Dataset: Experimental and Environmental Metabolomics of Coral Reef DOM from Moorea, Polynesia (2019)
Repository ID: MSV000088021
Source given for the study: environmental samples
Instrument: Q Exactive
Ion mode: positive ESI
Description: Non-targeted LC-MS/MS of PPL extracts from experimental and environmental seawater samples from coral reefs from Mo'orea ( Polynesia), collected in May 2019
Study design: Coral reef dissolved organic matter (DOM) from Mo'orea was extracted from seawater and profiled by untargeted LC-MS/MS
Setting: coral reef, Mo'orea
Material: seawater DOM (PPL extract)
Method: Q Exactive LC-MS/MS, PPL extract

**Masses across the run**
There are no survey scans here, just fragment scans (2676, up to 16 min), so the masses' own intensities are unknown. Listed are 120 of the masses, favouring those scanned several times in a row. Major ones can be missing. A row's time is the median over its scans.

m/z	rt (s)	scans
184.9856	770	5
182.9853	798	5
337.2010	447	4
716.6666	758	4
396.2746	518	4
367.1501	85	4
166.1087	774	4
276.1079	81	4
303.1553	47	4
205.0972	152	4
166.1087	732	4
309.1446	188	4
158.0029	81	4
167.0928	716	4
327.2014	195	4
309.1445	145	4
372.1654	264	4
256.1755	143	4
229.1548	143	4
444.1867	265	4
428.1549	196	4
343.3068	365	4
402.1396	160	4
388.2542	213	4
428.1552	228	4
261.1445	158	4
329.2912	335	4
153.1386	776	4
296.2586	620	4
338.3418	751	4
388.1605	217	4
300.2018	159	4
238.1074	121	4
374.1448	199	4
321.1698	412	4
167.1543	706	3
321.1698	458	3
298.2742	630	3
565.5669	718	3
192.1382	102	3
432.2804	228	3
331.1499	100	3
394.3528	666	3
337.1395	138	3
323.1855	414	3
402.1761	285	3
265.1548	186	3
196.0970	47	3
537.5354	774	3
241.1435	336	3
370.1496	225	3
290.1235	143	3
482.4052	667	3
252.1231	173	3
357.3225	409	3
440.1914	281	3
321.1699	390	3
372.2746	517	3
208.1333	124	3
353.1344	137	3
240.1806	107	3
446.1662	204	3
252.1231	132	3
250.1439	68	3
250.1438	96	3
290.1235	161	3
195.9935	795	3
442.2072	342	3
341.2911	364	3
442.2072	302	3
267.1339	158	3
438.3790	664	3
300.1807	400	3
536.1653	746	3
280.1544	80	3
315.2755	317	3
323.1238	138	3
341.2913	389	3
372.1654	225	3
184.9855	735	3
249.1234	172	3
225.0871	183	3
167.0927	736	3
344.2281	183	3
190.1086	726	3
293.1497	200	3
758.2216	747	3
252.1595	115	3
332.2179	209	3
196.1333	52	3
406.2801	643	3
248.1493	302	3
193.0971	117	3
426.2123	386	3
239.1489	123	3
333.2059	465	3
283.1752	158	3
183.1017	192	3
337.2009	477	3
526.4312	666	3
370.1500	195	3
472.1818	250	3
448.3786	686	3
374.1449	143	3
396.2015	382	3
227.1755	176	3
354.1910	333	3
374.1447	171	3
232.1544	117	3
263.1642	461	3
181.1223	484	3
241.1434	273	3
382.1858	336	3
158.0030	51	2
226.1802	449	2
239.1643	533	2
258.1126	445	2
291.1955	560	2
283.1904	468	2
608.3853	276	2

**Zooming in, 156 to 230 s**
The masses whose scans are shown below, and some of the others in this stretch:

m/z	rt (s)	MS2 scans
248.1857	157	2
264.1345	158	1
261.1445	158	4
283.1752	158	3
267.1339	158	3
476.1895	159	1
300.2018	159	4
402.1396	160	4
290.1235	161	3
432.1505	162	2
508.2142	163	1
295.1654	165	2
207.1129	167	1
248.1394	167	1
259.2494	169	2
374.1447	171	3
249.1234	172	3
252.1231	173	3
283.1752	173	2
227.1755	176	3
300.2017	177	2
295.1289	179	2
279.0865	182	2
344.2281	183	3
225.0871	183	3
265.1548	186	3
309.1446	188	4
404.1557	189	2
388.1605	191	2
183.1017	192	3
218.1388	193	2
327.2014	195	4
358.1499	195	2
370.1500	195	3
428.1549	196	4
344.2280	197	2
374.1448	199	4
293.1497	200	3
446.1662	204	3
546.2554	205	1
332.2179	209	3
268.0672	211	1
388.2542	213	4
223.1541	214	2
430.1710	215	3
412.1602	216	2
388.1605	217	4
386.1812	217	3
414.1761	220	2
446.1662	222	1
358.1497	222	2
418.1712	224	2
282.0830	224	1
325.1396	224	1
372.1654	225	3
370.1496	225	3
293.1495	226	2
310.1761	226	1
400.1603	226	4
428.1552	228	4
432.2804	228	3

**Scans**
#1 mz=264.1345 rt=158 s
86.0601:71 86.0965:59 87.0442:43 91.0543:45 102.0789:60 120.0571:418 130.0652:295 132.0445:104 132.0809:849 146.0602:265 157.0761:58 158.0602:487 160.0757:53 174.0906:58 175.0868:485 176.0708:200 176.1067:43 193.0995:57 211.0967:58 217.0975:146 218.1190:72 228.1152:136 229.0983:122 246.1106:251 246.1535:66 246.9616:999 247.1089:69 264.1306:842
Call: Ion formula C13H18N3O3+; adduct and structure open. Estimated probability 0.94.
Peaks: m/z 247.1089 C13H15N2O3+ (NH3 lost); m/z 217.0975 C12H13N2O2+ (CH5NO lost); m/z 176.1067 C11H14NO+ (C2H4N2O2 lost); m/z 176.0708 C10H10NO2+ (C3H8N2O lost); m/z 175.0868 C10H11N2O+ (C3H7NO2 lost); m/z 174.0906 C11H12NO+ (C2H6N2O2 lost); m/z 160.0757 C10H10NO+; m/z 158.0602 C10H8NO+; m/z 157.0761 C10H9N2+; m/z 146.0602 C9H8NO+; m/z 132.0809 C9H10N+; m/z 132.0445 C8H6NO+; m/z 130.0652 C9H8N+; m/z 120.0571 C8H8O+•; m/z 91.0543 C7H7+; m/z 87.0442 C4H7O2+; m/z 86.0965 C5H12N+; m/z 86.0601 C4H8NO+

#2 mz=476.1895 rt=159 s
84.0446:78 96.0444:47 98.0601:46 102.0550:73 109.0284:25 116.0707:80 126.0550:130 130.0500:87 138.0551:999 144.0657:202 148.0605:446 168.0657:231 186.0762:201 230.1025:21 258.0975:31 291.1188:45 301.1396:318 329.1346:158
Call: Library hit: (anNAM)-Ae; C19H29N3O11; [M+H]+; CC(=O)NC1C2OCC(O2)C(O)C1OC(C)C(=O)NC(C)C(=O)NC(CCC(=O)O)C(=O)O. (Organic acids and derivatives / Carboxylic acids and derivatives).
Peaks: m/z 329.1346 C14H21N2O7+ (*C(=O)C(C)NC(=O)C(C)OC1C(O)C2COC(O2)C1NC(C)=O); m/z 301.1396 C13H21N2O6+ (*C(C)NC(=O)C(C)OC1C(O)C2COC(O2)C1NC(C)=O); m/z 258.0975 C11H16NO6+ (*C(=O)C(C)OC1C(O)C2COC(O2)C1NC(C)=O); m/z 230.1025 C10H16NO5+ (*C(C)OC1C(O)C2COC(O2)C1NC(C)=O); m/z 186.0762 C8H12NO4+ (*C1C(O)C2COC(O2)C1NC(C)=O); m/z 168.0657 C8H10NO3+; m/z 148.0605 C5H10NO4+ (*NC(CCC(=O)O)C(=O)O); m/z 144.0657 C6H10NO3+; m/z 138.0551 C7H8NO2+; m/z 130.0500 C5H8NO3+; m/z 126.0550 C6H8NO2+; m/z 116.0707 C5H10NO2+; m/z 102.0550 C4H8NO2+; m/z 98.0601 C5H8NO+

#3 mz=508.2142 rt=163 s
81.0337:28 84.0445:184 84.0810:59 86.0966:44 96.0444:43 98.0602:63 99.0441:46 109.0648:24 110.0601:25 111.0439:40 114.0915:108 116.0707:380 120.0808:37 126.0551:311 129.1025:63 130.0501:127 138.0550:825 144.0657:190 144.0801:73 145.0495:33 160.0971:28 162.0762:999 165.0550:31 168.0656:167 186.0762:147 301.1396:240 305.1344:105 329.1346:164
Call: C20H34N3O12+; most likely C20H33N3O12 as [M+H]+. No structure assigned. Estimated probability 0.98. Class: Saccharolipids.
Chance of each structure for C20H33N3O12 [M+H]+: COC(=O)CCC(NC(=O)C(C)NC(=O)C(C)OC1C(O)C(CO)OC(O)C1NC(C)=O)C(=O)O (in silico): 0.19; COC(=O)C(CCC(=O)O)NC(=O)C(C)NC(=O)C(C)OC1C(O)C(CO)OC(O)C1NC(C)=O: 0.13; something else: 0.68
Peaks: m/z 329.1346 C14H21N2O7+; m/z 305.1344 C12H21N2O7+; m/z 301.1396 C13H21N2O6+; m/z 186.0762 C8H12NO4+; m/z 168.0656 C8H10NO3+; m/z 162.0762 C6H12NO4+; m/z 144.0801 C10H10N+; m/z 144.0657 C6H10NO3+; m/z 138.0550 C7H8NO2+; m/z 130.0501 C5H8NO3+; m/z 129.1025 C6H13N2O+; m/z 126.0551 C6H8NO2+; m/z 116.0707 C5H10NO2+; m/z 114.0915 C6H12NO+; m/z 111.0439 C6H7O2+; m/z 99.0441 C5H7O2+; m/z 98.0602 C5H8NO+; m/z 96.0444 C5H6NO+; m/z 86.0966 C5H12N+; m/z 84.0810 C5H10N+; m/z 84.0445 C4H6NO+

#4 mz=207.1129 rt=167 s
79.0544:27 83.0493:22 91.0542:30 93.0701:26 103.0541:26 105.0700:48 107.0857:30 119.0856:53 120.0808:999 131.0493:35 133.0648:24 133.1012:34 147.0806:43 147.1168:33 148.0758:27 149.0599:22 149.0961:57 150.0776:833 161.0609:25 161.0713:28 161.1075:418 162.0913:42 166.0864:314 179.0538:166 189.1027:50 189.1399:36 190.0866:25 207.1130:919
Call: Ion formula C11H15N2O2+; adduct and structure open. Estimated probability 0.99. Class: Carboxylic acids and derivatives.
Peaks: m/z 207.1130 C11H15N2O2+ precursor; m/z 189.1027 C11H13N2O+ (H2O lost); m/z 166.0864 C9H12NO2+ (C2H3N lost); m/z 162.0913 C10H12NO+ (CH3NO lost); m/z 161.1075 C10H13N2+ (CH2O2 lost); m/z 149.0961 C10H13O+ (CH2N2O lost); m/z 147.0806 C10H11O+ (CH4N2O lost); m/z 120.0808 C8H10N+ (C3H5NO2 lost); m/z 119.0856 C9H11+ (C2H4N2O2 lost); m/z 105.0700 C8H9+

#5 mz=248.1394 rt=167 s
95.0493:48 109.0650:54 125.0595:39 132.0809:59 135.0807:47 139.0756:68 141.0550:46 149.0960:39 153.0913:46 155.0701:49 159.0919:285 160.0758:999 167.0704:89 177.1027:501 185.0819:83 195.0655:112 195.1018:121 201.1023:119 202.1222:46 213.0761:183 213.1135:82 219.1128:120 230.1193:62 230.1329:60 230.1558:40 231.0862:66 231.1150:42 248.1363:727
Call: [M+H]+ of C13H17N3O2; a weak lead is 3-amino-N-[2-(5-hydroxy-1H-indol-3-yl)ethyl]propanamide, NCCC(=O)NCCc1c[nH]c2ccc(O)cc12 or something close to it. Estimated probability 0.51. Class: Indoles and derivatives.
Chance of each structure for C13H17N3O2 [M+H]+: 3-amino-N-[2-(5-hydroxy-1H-indol-3-yl)ethyl]propanamide, NCCC(=O)NCCc1c[nH]c2ccc(O)cc12: 0.33; something else: 0.67
Peaks: m/z 219.1128 C12H15N2O2+ (CH3N lost); m/z 201.1023 C12H13N2O+ (CH5NO lost); m/z 177.1027 C10H13N2O+ (C3H5NO lost); m/z 160.0758 C10H10NO+ (C3H8N2O lost); m/z 159.0919 C10H11N2+ (C3H7NO2 lost); m/z 153.0913 C9H13O2+ (C4H5N3 lost); m/z 139.0756 C8H11O2+; m/z 135.0807 C9H11O+; m/z 132.0809 C9H10N+; m/z 109.0650 C7H9O+; m/z 95.0493 C6H7O+

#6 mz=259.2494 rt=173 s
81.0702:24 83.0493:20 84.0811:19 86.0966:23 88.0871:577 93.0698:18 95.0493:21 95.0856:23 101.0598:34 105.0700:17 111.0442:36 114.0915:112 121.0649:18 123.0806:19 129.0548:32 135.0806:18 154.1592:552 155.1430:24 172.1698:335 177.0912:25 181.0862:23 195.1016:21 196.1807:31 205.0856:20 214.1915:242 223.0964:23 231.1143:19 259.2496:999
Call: Tentative formulas, best first: C13H31N4O+, score 0.39. Neutral losses: C2H7N to 214.1915. Small ions: 172.1698 C10H22NO+, 154.1592 C10H20N+, 114.0915 C6H12NO+, 88.0871 C3H10N3+.

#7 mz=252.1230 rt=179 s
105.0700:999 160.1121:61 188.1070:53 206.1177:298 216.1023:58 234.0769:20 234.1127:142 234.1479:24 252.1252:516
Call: Level 2: C13H17NO4 | [M+H]+ | O=C(O)CCC(NCCc1ccccc1)C(=O)O.
Peaks: m/z 252.1252 C13H18NO4+ precursor; m/z 234.1127 C13H16NO3+ (H2O lost); m/z 206.1177 C12H16NO2+ (CH2O2 lost); m/z 188.1070 C12H14NO+ (CH2O2 + H2O lost); m/z 105.0700 C8H9+ (*CCc1ccccc1)

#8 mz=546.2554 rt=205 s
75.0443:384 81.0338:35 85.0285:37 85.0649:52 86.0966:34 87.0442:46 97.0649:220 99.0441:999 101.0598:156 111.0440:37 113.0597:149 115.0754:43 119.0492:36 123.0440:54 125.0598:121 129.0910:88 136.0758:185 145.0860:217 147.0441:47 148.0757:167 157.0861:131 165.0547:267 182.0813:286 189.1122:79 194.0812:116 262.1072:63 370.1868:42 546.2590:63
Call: C25H40NO12+; most likely C25H39NO12 as [M+H]+. No structure assigned. Estimated probability 0.99. Class: Carboxylic acids and derivatives.
Peaks: m/z 546.2590 C25H40NO12+ precursor; m/z 370.1868 C18H28NO7+; m/z 262.1072 C14H16NO4+; m/z 194.0812 C10H12NO3+; m/z 189.1122 C9H17O4+; m/z 182.0813 C9H12NO3+; m/z 165.0547 C9H9O3+; m/z 157.0861 C8H13O3+; m/z 148.0757 C9H10NO+; m/z 147.0441 C9H7O2+; m/z 145.0860 C7H13O3+; m/z 136.0758 C8H10NO+; m/z 129.0910 C7H13O2+; m/z 125.0598 C7H9O2+; m/z 123.0440 C7H7O2+; m/z 115.0754 C6H11O2+; m/z 113.0597 C6H9O2+; m/z 101.0598 C5H9O2+; m/z 99.0441 C5H7O2+; m/z 97.0649 C6H9O+; m/z 87.0442 C4H7O2+; m/z 85.0649 C5H9O+; m/z 75.0443 C3H7O2+

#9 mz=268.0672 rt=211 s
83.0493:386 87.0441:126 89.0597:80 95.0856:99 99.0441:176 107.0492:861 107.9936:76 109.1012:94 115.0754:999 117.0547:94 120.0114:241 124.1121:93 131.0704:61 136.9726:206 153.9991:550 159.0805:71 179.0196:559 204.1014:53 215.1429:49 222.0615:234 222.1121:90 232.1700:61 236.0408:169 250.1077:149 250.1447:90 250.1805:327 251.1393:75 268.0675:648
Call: Best ion formula, uncertain: C9H18NO4S2+. Estimated probability 0.67.
Peaks: m/z 268.0675 C9H18NO4S2+ precursor; m/z 236.0408 C8H14NO3S2+ (CH4O lost); m/z 222.0615 C8H16NO2S2+ (CH2O2 lost); m/z 179.0196 C6H11O2S2+ (C3H7NO2 lost); m/z 153.9991 C3H8NO2S2+; m/z 136.9726 C3H5O2S2+; m/z 131.0704 C6H11O3+; m/z 124.1121 C8H14N+; m/z 120.0114 C3H6NO2S+; m/z 117.0547 C5H9O3+; m/z 115.0754 C6H11O2+; m/z 109.1012 C8H13+; m/z 107.9936 C2H6NS2+; m/z 107.0492 C7H7O+; m/z 99.0441 C5H7O2+; m/z 95.0856 C7H11+; m/z 89.0597 C4H9O2+; m/z 87.0441 C4H7O2+; m/z 83.0493 C5H7O+

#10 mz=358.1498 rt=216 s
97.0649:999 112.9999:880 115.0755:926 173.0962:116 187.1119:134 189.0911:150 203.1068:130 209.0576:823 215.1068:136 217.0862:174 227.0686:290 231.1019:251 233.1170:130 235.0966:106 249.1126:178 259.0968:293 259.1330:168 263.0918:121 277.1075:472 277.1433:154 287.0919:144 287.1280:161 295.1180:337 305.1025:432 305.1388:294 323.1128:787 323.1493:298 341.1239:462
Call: C16H24NO8+; most likely C16H20O8 as [M+NH4]+. No structure assigned. Estimated probability 0.99.
Peaks: m/z 341.1239 C16H21O8+ (NH3 lost); m/z 323.1128 C16H19O7+ (H2O + NH3 lost); m/z 305.1025 C16H17O6+ (2 H2O + NH3 lost); m/z 295.1180 C15H19O6+ (CH5NO2 lost); m/z 287.0919 C16H15O5+; m/z 277.1075 C15H17O5+; m/z 263.0918 C14H15O5+; m/z 259.0968 C15H15O4+; m/z 249.1126 C14H17O4+; m/z 235.0966 C13H15O4+; m/z 233.1170 C14H17O3+; m/z 231.1019 C14H15O3+; m/z 217.0862 C13H13O3+; m/z 215.1068 C14H15O2+; m/z 203.1068 C13H15O2+; m/z 189.0911 C12H13O2+; m/z 187.1119 C13H15O+; m/z 173.0962 C12H13O+; m/z 115.0755 C6H11O2+; m/z 97.0649 C6H9O+

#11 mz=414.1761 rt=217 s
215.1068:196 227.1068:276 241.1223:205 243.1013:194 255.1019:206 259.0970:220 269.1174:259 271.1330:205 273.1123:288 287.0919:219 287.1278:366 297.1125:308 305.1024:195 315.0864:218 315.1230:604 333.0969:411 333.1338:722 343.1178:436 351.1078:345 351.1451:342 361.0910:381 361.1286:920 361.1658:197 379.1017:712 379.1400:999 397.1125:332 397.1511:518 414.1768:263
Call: C19H28NO9+; most likely C19H24O9 as [M+NH4]+. No structure assigned. Estimated probability 0.99.
Peaks: m/z 414.1768 C19H28NO9+ precursor; m/z 379.1400 C19H23O8+ (H2O + NH3 lost); m/z 361.1286 C19H21O7+ (2 H2O + NH3 lost); m/z 351.1078 C17H19O8+; m/z 343.1178 C19H19O6+; m/z 333.1338 C18H21O6+; m/z 333.0969 C17H17O7+; m/z 315.1230 C18H19O5+; m/z 315.0864 C17H15O6+; m/z 305.1024 C16H17O6+; m/z 297.1125 C18H17O4+; m/z 287.1278 C17H19O4+; m/z 287.0919 C16H15O5+; m/z 273.1123 C16H17O4+; m/z 271.1330 C17H19O3+; m/z 269.1174 C17H17O3+; m/z 255.1019 C16H15O3+; m/z 241.1223 C16H17O2+; m/z 227.1068 C15H15O2+; m/z 215.1068 C14H15O2+

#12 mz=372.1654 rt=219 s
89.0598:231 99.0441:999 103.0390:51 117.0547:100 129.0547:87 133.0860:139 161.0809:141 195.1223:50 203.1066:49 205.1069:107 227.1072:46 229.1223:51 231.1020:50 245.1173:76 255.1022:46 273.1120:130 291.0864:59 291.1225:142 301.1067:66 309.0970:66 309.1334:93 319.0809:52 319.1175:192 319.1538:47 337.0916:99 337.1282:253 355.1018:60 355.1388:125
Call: C17H26NO8+; most likely C17H22O8 as [M+NH4]+. No structure assigned. Estimated probability 0.98.
Peaks: m/z 355.1388 C17H23O8+ (NH3 lost); m/z 337.1282 C17H21O7+ (H2O + NH3 lost); m/z 319.1175 C17H19O6+ (2 H2O + NH3 lost); m/z 309.1334 C16H21O6+ (CH5NO2 lost); m/z 309.0970 C15H17O7+; m/z 301.1067 C17H17O5+; m/z 291.1225 C16H19O5+; m/z 291.0864 C15H15O6+; m/z 273.1120 C16H17O4+; m/z 255.1022 C16H15O3+; m/z 245.1173 C15H17O3+; m/z 231.1020 C14H15O3+; m/z 229.1223 C15H17O2+; m/z 227.1072 C15H15O2+; m/z 205.1069 C9H17O5+; m/z 203.1066 C13H15O2+; m/z 195.1223 C8H19O5+; m/z 161.0809 C7H13O4+; m/z 133.0860 C6H13O3+; m/z 129.0547 C6H9O3+; m/z 117.0547 C5H9O3+; m/z 103.0390 C4H7O3+; m/z 99.0441 C5H7O2+; m/z 89.0598 C4H9O2+

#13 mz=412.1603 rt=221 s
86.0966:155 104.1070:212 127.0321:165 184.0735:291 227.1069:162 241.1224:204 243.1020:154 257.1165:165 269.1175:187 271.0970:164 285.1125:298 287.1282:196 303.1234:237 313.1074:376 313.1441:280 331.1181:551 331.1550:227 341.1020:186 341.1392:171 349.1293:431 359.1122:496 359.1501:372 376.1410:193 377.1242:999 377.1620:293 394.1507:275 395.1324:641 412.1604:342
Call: Ion formula C19H26NO9+; adduct and structure open. Estimated probability 0.99.
Peaks: m/z 412.1604 C19H26NO9+ precursor; m/z 394.1507 C19H24NO8+ (H2O lost); m/z 377.1242 C19H21O8+ (H2O + NH3 lost); m/z 359.1122 C19H19O7+ (2 H2O + NH3 lost); m/z 349.1293 C18H21O7+ (CH5NO2 lost); m/z 341.1020 C19H17O6+; m/z 331.1181 C18H19O6+; m/z 313.1074 C18H17O5+; m/z 303.1234 C17H19O5+; m/z 287.1282 C17H19O4+; m/z 285.1125 C17H17O4+; m/z 271.0970 C16H15O4+; m/z 269.1175 C17H17O3+; m/z 257.1165 C16H17O3+; m/z 243.1020 C15H15O3+; m/z 241.1224 C16H17O2+; m/z 227.1069 C15H15O2+

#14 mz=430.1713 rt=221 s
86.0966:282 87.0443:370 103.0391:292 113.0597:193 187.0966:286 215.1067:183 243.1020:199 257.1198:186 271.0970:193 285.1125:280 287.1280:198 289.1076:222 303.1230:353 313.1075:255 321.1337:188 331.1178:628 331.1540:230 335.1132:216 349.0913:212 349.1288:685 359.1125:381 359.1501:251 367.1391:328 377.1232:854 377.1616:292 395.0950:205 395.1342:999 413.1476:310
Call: Ion formula C19H28NO10+; adduct and structure open. Estimated probability 1.00.
Peaks: m/z 395.1342 C19H23O9+ (H2O + NH3 lost); m/z 377.1232 C19H21O8+ (2 H2O + NH3 lost); m/z 367.1391 C18H23O8+ (CH5NO2 lost); m/z 359.1125 C19H19O7+; m/z 349.1288 C18H21O7+; m/z 349.0913 C17H17O8+; m/z 335.1132 C17H19O7+; m/z 331.1178 C18H19O6+; m/z 321.1337 C17H21O6+; m/z 313.1075 C18H17O5+; m/z 303.1230 C17H19O5+; m/z 289.1076 C16H17O5+; m/z 287.1280 C17H19O4+; m/z 285.1125 C17H17O4+; m/z 271.0970 C16H15O4+; m/z 215.1067 C14H15O2+; m/z 187.0966 C9H15O4+; m/z 113.0597 C6H9O2+; m/z 103.0391 C4H7O3+; m/z 87.0443 C4H7O2+

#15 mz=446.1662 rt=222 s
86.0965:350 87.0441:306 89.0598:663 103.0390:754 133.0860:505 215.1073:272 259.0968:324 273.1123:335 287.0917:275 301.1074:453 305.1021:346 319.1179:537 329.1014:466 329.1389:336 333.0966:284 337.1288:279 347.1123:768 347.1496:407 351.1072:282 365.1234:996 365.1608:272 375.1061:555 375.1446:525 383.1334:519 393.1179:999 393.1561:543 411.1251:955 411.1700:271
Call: Ion formula C19H28NO11+; adduct and structure open. Estimated probability 0.95.
Peaks: m/z 393.1179 C19H21O9+ (2 H2O + NH3 lost); m/z 383.1334 C18H23O9+ (CH5NO2 lost); m/z 365.1234 C18H21O8+; m/z 351.1072 C17H19O8+; m/z 347.1123 C18H19O7+; m/z 337.1288 C17H21O7+; m/z 333.0966 C17H17O7+; m/z 329.1014 C18H17O6+; m/z 319.1179 C17H19O6+; m/z 305.1021 C16H17O6+; m/z 301.1074 C17H17O5+; m/z 287.0917 C16H15O5+; m/z 273.1123 C16H17O4+; m/z 215.1073 C14H15O2+; m/z 133.0860 C6H13O3+; m/z 103.0390 C4H7O3+; m/z 89.0598 C4H9O2+; m/z 87.0441 C4H7O2+

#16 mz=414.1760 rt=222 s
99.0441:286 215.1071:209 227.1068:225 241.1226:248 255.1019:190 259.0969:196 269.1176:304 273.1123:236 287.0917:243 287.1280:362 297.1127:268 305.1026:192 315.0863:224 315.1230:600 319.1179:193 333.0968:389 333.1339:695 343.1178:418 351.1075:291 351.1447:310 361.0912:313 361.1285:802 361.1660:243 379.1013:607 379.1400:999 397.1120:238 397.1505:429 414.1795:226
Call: Ion formula C19H28NO9+; adduct and structure open. Estimated probability 1.00.
Peaks: m/z 414.1795 C19H28NO9+ precursor; m/z 397.1505 C19H25O9+ (NH3 lost); m/z 379.1400 C19H23O8+ (H2O + NH3 lost); m/z 361.1285 C19H21O7+ (2 H2O + NH3 lost); m/z 351.1447 C18H23O7+ (CH5NO2 lost); m/z 351.1075 C17H19O8+; m/z 343.1178 C19H19O6+; m/z 333.1339 C18H21O6+; m/z 333.0968 C17H17O7+; m/z 319.1179 C17H19O6+; m/z 315.1230 C18H19O5+; m/z 315.0863 C17H15O6+; m/z 305.1026 C16H17O6+; m/z 297.1127 C18H17O4+; m/z 287.1280 C17H19O4+; m/z 287.0917 C16H15O5+; m/z 273.1123 C16H17O4+; m/z 269.1176 C17H17O3+; m/z 255.1019 C16H15O3+; m/z 241.1226 C16H17O2+; m/z 227.1068 C15H15O2+; m/z 215.1071 C14H15O2+; m/z 99.0441 C5H7O2+

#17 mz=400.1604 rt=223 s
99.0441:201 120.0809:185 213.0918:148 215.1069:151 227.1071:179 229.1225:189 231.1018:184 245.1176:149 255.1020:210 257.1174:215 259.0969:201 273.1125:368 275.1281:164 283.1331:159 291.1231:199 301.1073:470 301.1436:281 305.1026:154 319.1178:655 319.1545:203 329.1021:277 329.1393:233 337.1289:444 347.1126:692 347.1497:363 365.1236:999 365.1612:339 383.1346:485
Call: Ion formula C18H26NO9+; adduct and structure open. Estimated probability 1.00.
Peaks: m/z 383.1346 C18H23O9+ (NH3 lost); m/z 365.1236 C18H21O8+ (H2O + NH3 lost); m/z 347.1126 C18H19O7+ (2 H2O + NH3 lost); m/z 337.1289 C17H21O7+ (CH5NO2 lost); m/z 329.1021 C18H17O6+; m/z 319.1178 C17H19O6+; m/z 305.1026 C16H17O6+; m/z 301.1073 C17H17O5+; m/z 291.1231 C16H19O5+; m/z 275.1281 C16H19O4+; m/z 273.1125 C16H17O4+; m/z 259.0969 C15H15O4+; m/z 257.1174 C16H17O3+; m/z 255.1020 C16H15O3+; m/z 245.1176 C15H17O3+; m/z 231.1018 C14H15O3+; m/z 229.1225 C15H17O2+; m/z 227.1071 C15H15O2+; m/z 215.1069 C14H15O2+; m/z 213.0918 C14H13O2+; m/z 99.0441 C5H7O2+

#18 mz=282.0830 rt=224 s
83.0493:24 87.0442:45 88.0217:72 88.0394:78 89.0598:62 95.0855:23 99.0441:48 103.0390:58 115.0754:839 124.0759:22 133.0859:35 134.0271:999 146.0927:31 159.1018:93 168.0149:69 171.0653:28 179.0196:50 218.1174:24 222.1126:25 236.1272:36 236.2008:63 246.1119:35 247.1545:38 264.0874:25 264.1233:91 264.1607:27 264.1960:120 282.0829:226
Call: Best ion formula, uncertain: C10H12N5O5+. This spectrum alone may not be enough to confirm it.

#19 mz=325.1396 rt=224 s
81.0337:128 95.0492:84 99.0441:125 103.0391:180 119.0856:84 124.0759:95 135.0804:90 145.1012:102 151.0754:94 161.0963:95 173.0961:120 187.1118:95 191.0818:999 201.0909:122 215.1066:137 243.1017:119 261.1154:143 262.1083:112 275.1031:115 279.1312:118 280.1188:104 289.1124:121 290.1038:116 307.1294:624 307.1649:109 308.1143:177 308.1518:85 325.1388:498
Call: Ion formula C15H21N2O6+; adduct and structure open. Estimated probability 1.00.
Peaks: m/z 325.1388 C15H21N2O6+ precursor; m/z 307.1294 C15H19N2O5+ (H2O lost); m/z 280.1188 C14H18NO5+ (CH3NO lost); m/z 275.1031 C14H15N2O4+; m/z 262.1083 C14H16NO4+ (CH5NO2 lost); m/z 215.1066 C14H15O2+; m/z 201.0909 C13H13O2+; m/z 191.0818 C10H11N2O2+; m/z 187.1118 C13H15O+; m/z 173.0961 C12H13O+; m/z 161.0963 C11H13O+; m/z 151.0754 C9H11O2+; m/z 145.1012 C11H13+; m/z 135.0804 C9H11O+; m/z 124.0759 C7H10NO+; m/z 119.0856 C9H11+; m/z 103.0391 C4H7O3+; m/z 99.0441 C5H7O2+; m/z 95.0492 C6H7O+; m/z 81.0337 C5H5O+

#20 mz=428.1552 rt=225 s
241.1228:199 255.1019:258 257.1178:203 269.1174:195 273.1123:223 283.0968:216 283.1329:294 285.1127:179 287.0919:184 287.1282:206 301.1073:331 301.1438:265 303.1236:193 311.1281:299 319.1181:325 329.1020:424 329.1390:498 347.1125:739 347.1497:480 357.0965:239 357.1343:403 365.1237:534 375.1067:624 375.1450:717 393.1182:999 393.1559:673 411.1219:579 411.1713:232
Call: C19H26NO10+; most likely C19H22O10 as [M+NH4]+. No structure assigned. Estimated probability 0.90.
Peaks: m/z 393.1182 C19H21O9+ (H2O + NH3 lost); m/z 375.1067 C19H19O8+ (2 H2O + NH3 lost); m/z 365.1237 C18H21O8+ (CH5NO2 lost); m/z 357.0965 C19H17O7+; m/z 347.1125 C18H19O7+; m/z 329.1020 C18H17O6+; m/z 319.1181 C17H19O6+; m/z 303.1236 C17H19O5+; m/z 301.1438 C18H21O4+; m/z 301.1073 C17H17O5+; m/z 287.1282 C17H19O4+; m/z 287.0919 C16H15O5+; m/z 285.1127 C17H17O4+; m/z 283.1329 C18H19O3+; m/z 283.0968 C17H15O4+; m/z 273.1123 C16H17O4+; m/z 269.1174 C17H17O3+; m/z 257.1178 C16H17O3+; m/z 255.1019 C16H15O3+; m/z 241.1228 C16H17O2+

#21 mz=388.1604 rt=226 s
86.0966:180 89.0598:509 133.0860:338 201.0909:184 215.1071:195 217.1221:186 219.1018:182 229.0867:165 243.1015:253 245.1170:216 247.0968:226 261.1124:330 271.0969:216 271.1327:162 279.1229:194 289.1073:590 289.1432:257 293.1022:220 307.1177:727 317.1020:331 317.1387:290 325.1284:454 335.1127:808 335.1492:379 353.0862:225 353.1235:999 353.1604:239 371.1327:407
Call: C17H26NO9+; most likely C17H22O9 as [M+NH4]+. No structure assigned. Estimated probability 0.99. Class: Prenol lipids.
Peaks: m/z 353.1235 C17H21O8+ (H2O + NH3 lost); m/z 335.1127 C17H19O7+ (2 H2O + NH3 lost); m/z 325.1284 C16H21O7+ (CH5NO2 lost); m/z 317.1020 C17H17O6+; m/z 307.1177 C16H19O6+; m/z 293.1022 C15H17O6+; m/z 289.1073 C16H17O5+; m/z 279.1229 C15H19O5+; m/z 271.0969 C16H15O4+; m/z 261.1124 C15H17O4+; m/z 247.0968 C14H15O4+; m/z 245.1170 C15H17O3+; m/z 243.1015 C15H15O3+; m/z 229.0867 C14H13O3+; m/z 219.1018 C13H15O3+; m/z 217.1221 C14H17O2+; m/z 215.1071 C14H15O2+; m/z 201.0909 C13H13O2+; m/z 133.0860 C6H13O3+; m/z 89.0598 C4H9O2+

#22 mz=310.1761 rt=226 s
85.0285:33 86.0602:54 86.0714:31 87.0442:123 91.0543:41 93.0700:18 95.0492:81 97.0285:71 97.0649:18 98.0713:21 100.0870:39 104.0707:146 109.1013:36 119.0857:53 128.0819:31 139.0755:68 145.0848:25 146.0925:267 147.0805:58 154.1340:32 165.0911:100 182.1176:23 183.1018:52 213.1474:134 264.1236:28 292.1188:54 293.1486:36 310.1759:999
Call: Best ion formula, uncertain: C15H24N3O4+. Estimated probability 0.62.
Peaks: m/z 310.1759 C15H24N3O4+ precursor; m/z 264.1236 C14H18NO4+ (CH6N2 lost); m/z 183.1018 C10H15O3+; m/z 182.1176 C10H16NO2+; m/z 165.0911 C10H13O2+; m/z 154.1340 C8H16N3+; m/z 147.0805 C10H11O+; m/z 146.0925 C5H12N3O2+; m/z 139.0755 C8H11O2+; m/z 128.0819 C5H10N3O+; m/z 119.0857 C9H11+; m/z 109.1013 C8H13+; m/z 104.0707 C4H10NO2+; m/z 100.0870 C4H10N3+; m/z 98.0713 C4H8N3+; m/z 97.0649 C6H9O+; m/z 97.0285 C5H5O2+; m/z 95.0492 C6H7O+; m/z 93.0700 C7H9+; m/z 91.0543 C7H7+; m/z 87.0442 C4H7O2+; m/z 86.0714 C3H8N3+; m/z 86.0602 C4H8NO+; m/z 85.0285 C4H5O2+

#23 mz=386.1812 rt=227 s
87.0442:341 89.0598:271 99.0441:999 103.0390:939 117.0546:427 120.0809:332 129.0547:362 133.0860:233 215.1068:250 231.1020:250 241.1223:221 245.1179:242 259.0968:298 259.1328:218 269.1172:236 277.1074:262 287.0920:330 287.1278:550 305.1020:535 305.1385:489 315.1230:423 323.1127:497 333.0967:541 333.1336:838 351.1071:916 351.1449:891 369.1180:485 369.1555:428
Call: Ion formula C18H28NO8+; adduct and structure open. Estimated probability 1.00.
Peaks: m/z 369.1555 C18H25O8+ (NH3 lost); m/z 351.1449 C18H23O7+ (H2O + NH3 lost); m/z 333.1336 C18H21O6+ (2 H2O + NH3 lost); m/z 323.1127 C16H19O7+; m/z 315.1230 C18H19O5+; m/z 305.1385 C17H21O5+; m/z 305.1020 C16H17O6+; m/z 287.1278 C17H19O4+; m/z 287.0920 C16H15O5+; m/z 277.1074 C15H17O5+; m/z 269.1172 C17H17O3+; m/z 259.1328 C16H19O3+; m/z 259.0968 C15H15O4+; m/z 245.1179 C15H17O3+; m/z 241.1223 C16H17O2+; m/z 133.0860 C6H13O3+; m/z 129.0547 C6H9O3+; m/z 117.0546 C5H9O3+; m/z 103.0390 C4H7O3+; m/z 99.0441 C5H7O2+; m/z 89.0598 C4H9O2+; m/z 87.0442 C4H7O2+

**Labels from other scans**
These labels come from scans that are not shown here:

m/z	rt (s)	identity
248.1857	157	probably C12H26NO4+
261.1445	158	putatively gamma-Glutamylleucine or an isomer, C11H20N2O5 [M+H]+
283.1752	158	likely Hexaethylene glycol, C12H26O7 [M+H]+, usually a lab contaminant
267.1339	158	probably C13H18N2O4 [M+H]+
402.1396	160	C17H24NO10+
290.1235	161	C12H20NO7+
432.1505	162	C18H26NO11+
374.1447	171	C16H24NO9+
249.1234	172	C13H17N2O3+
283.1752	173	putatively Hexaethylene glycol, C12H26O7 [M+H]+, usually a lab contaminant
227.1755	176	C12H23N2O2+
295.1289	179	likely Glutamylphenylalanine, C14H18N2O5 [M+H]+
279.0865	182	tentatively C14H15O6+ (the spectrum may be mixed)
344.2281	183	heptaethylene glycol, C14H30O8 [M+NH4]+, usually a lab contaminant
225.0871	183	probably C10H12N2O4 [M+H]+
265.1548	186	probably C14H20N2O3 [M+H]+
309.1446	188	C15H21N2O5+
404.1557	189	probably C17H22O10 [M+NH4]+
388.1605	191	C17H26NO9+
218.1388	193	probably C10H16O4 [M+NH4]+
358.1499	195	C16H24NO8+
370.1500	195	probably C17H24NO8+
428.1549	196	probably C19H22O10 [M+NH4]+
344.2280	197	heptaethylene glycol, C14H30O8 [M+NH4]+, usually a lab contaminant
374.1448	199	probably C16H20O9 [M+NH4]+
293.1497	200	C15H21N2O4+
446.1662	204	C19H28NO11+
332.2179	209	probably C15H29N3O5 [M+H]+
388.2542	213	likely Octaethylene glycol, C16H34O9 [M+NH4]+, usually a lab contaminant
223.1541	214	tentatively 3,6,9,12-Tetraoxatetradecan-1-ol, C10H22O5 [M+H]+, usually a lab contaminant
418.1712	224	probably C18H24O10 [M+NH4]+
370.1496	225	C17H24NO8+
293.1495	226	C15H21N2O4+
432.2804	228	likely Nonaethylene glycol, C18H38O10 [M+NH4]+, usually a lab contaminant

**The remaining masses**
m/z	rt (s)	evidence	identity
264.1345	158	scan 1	C13H18N3O3+
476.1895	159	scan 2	putatively (anNAM)-Ae, C19H29N3O11 [M+H]+
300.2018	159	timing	probably [M+NH4]+ of the molecule that gives 283.1752 (likely Hexaethylene glycol), usually a lab contaminant
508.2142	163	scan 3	probably C20H33N3O12 [M+H]+
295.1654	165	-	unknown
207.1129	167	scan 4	C11H15N2O2+
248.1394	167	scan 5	tentatively 3-amino-N-[2-(5-hydroxy-1H-indol-3-yl)ethyl]propanamide or an isomer, C13H17N3O2 [M+H]+
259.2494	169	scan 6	unknown
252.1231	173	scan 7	putatively O=C(O)CCC(NCCc1ccccc1)C(=O)O, C13H17NO4 [M+H]+
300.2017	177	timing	probably [M+NH4]+ of the molecule that gives 283.1752 (putatively Hexaethylene glycol), usually a lab contaminant
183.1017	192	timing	probably [M+H-H2O]+ of the molecule that gives 218.1388 (C10H16O4)
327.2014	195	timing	probably [M+H]+ of the molecule that gives 344.2280 (heptaethylene glycol), usually a lab contaminant
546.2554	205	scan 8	probably C25H39NO12 [M+H]+
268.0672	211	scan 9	tentatively C9H18NO4S2+
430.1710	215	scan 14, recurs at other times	C19H28NO10+ (perhaps background, or a peak's tail)
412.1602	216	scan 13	C19H26NO9+
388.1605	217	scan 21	probably C17H22O9 [M+NH4]+
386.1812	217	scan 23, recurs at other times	C18H28NO8+ (perhaps background, or a peak's tail)
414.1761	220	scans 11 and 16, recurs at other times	probably C19H24O9 [M+NH4]+ (perhaps background, or a peak's tail)
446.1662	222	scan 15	C19H28NO11+
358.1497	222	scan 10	probably C16H20O8 [M+NH4]+
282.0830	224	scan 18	tentatively C10H12N5O5+
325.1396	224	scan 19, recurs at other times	C15H21N2O6+ (perhaps background, or a peak's tail)
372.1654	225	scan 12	probably C17H22O8 [M+NH4]+
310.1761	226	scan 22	tentatively C15H24N3O4+
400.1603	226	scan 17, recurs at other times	C18H26NO9+ (perhaps background, or a peak's tail)
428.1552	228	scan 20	probably C19H22O10 [M+NH4]+

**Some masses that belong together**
- At 158 s, 2 masses probably come from one molecule, likely Hexaethylene glycol (C12H26O7), usually a lab contaminant: 283.1752 [M+H]+ and 300.2018 [M+NH4]+.
- At 173 s, 2 masses probably come from one molecule, putatively Hexaethylene glycol (C12H26O7), usually a lab contaminant: 283.1752 [M+H]+ and 300.2017 [M+NH4]+.
- At 193 s, 2 masses probably come from one molecule, C10H16O4: 218.1388 [M+NH4]+ and 183.1017 [M+H-H2O]+.
- At 197 s, 2 masses probably come from one molecule, heptaethylene glycol (C14H30O8), usually a lab contaminant: 344.2280 [M+NH4]+ and 327.2014 [M+H]+.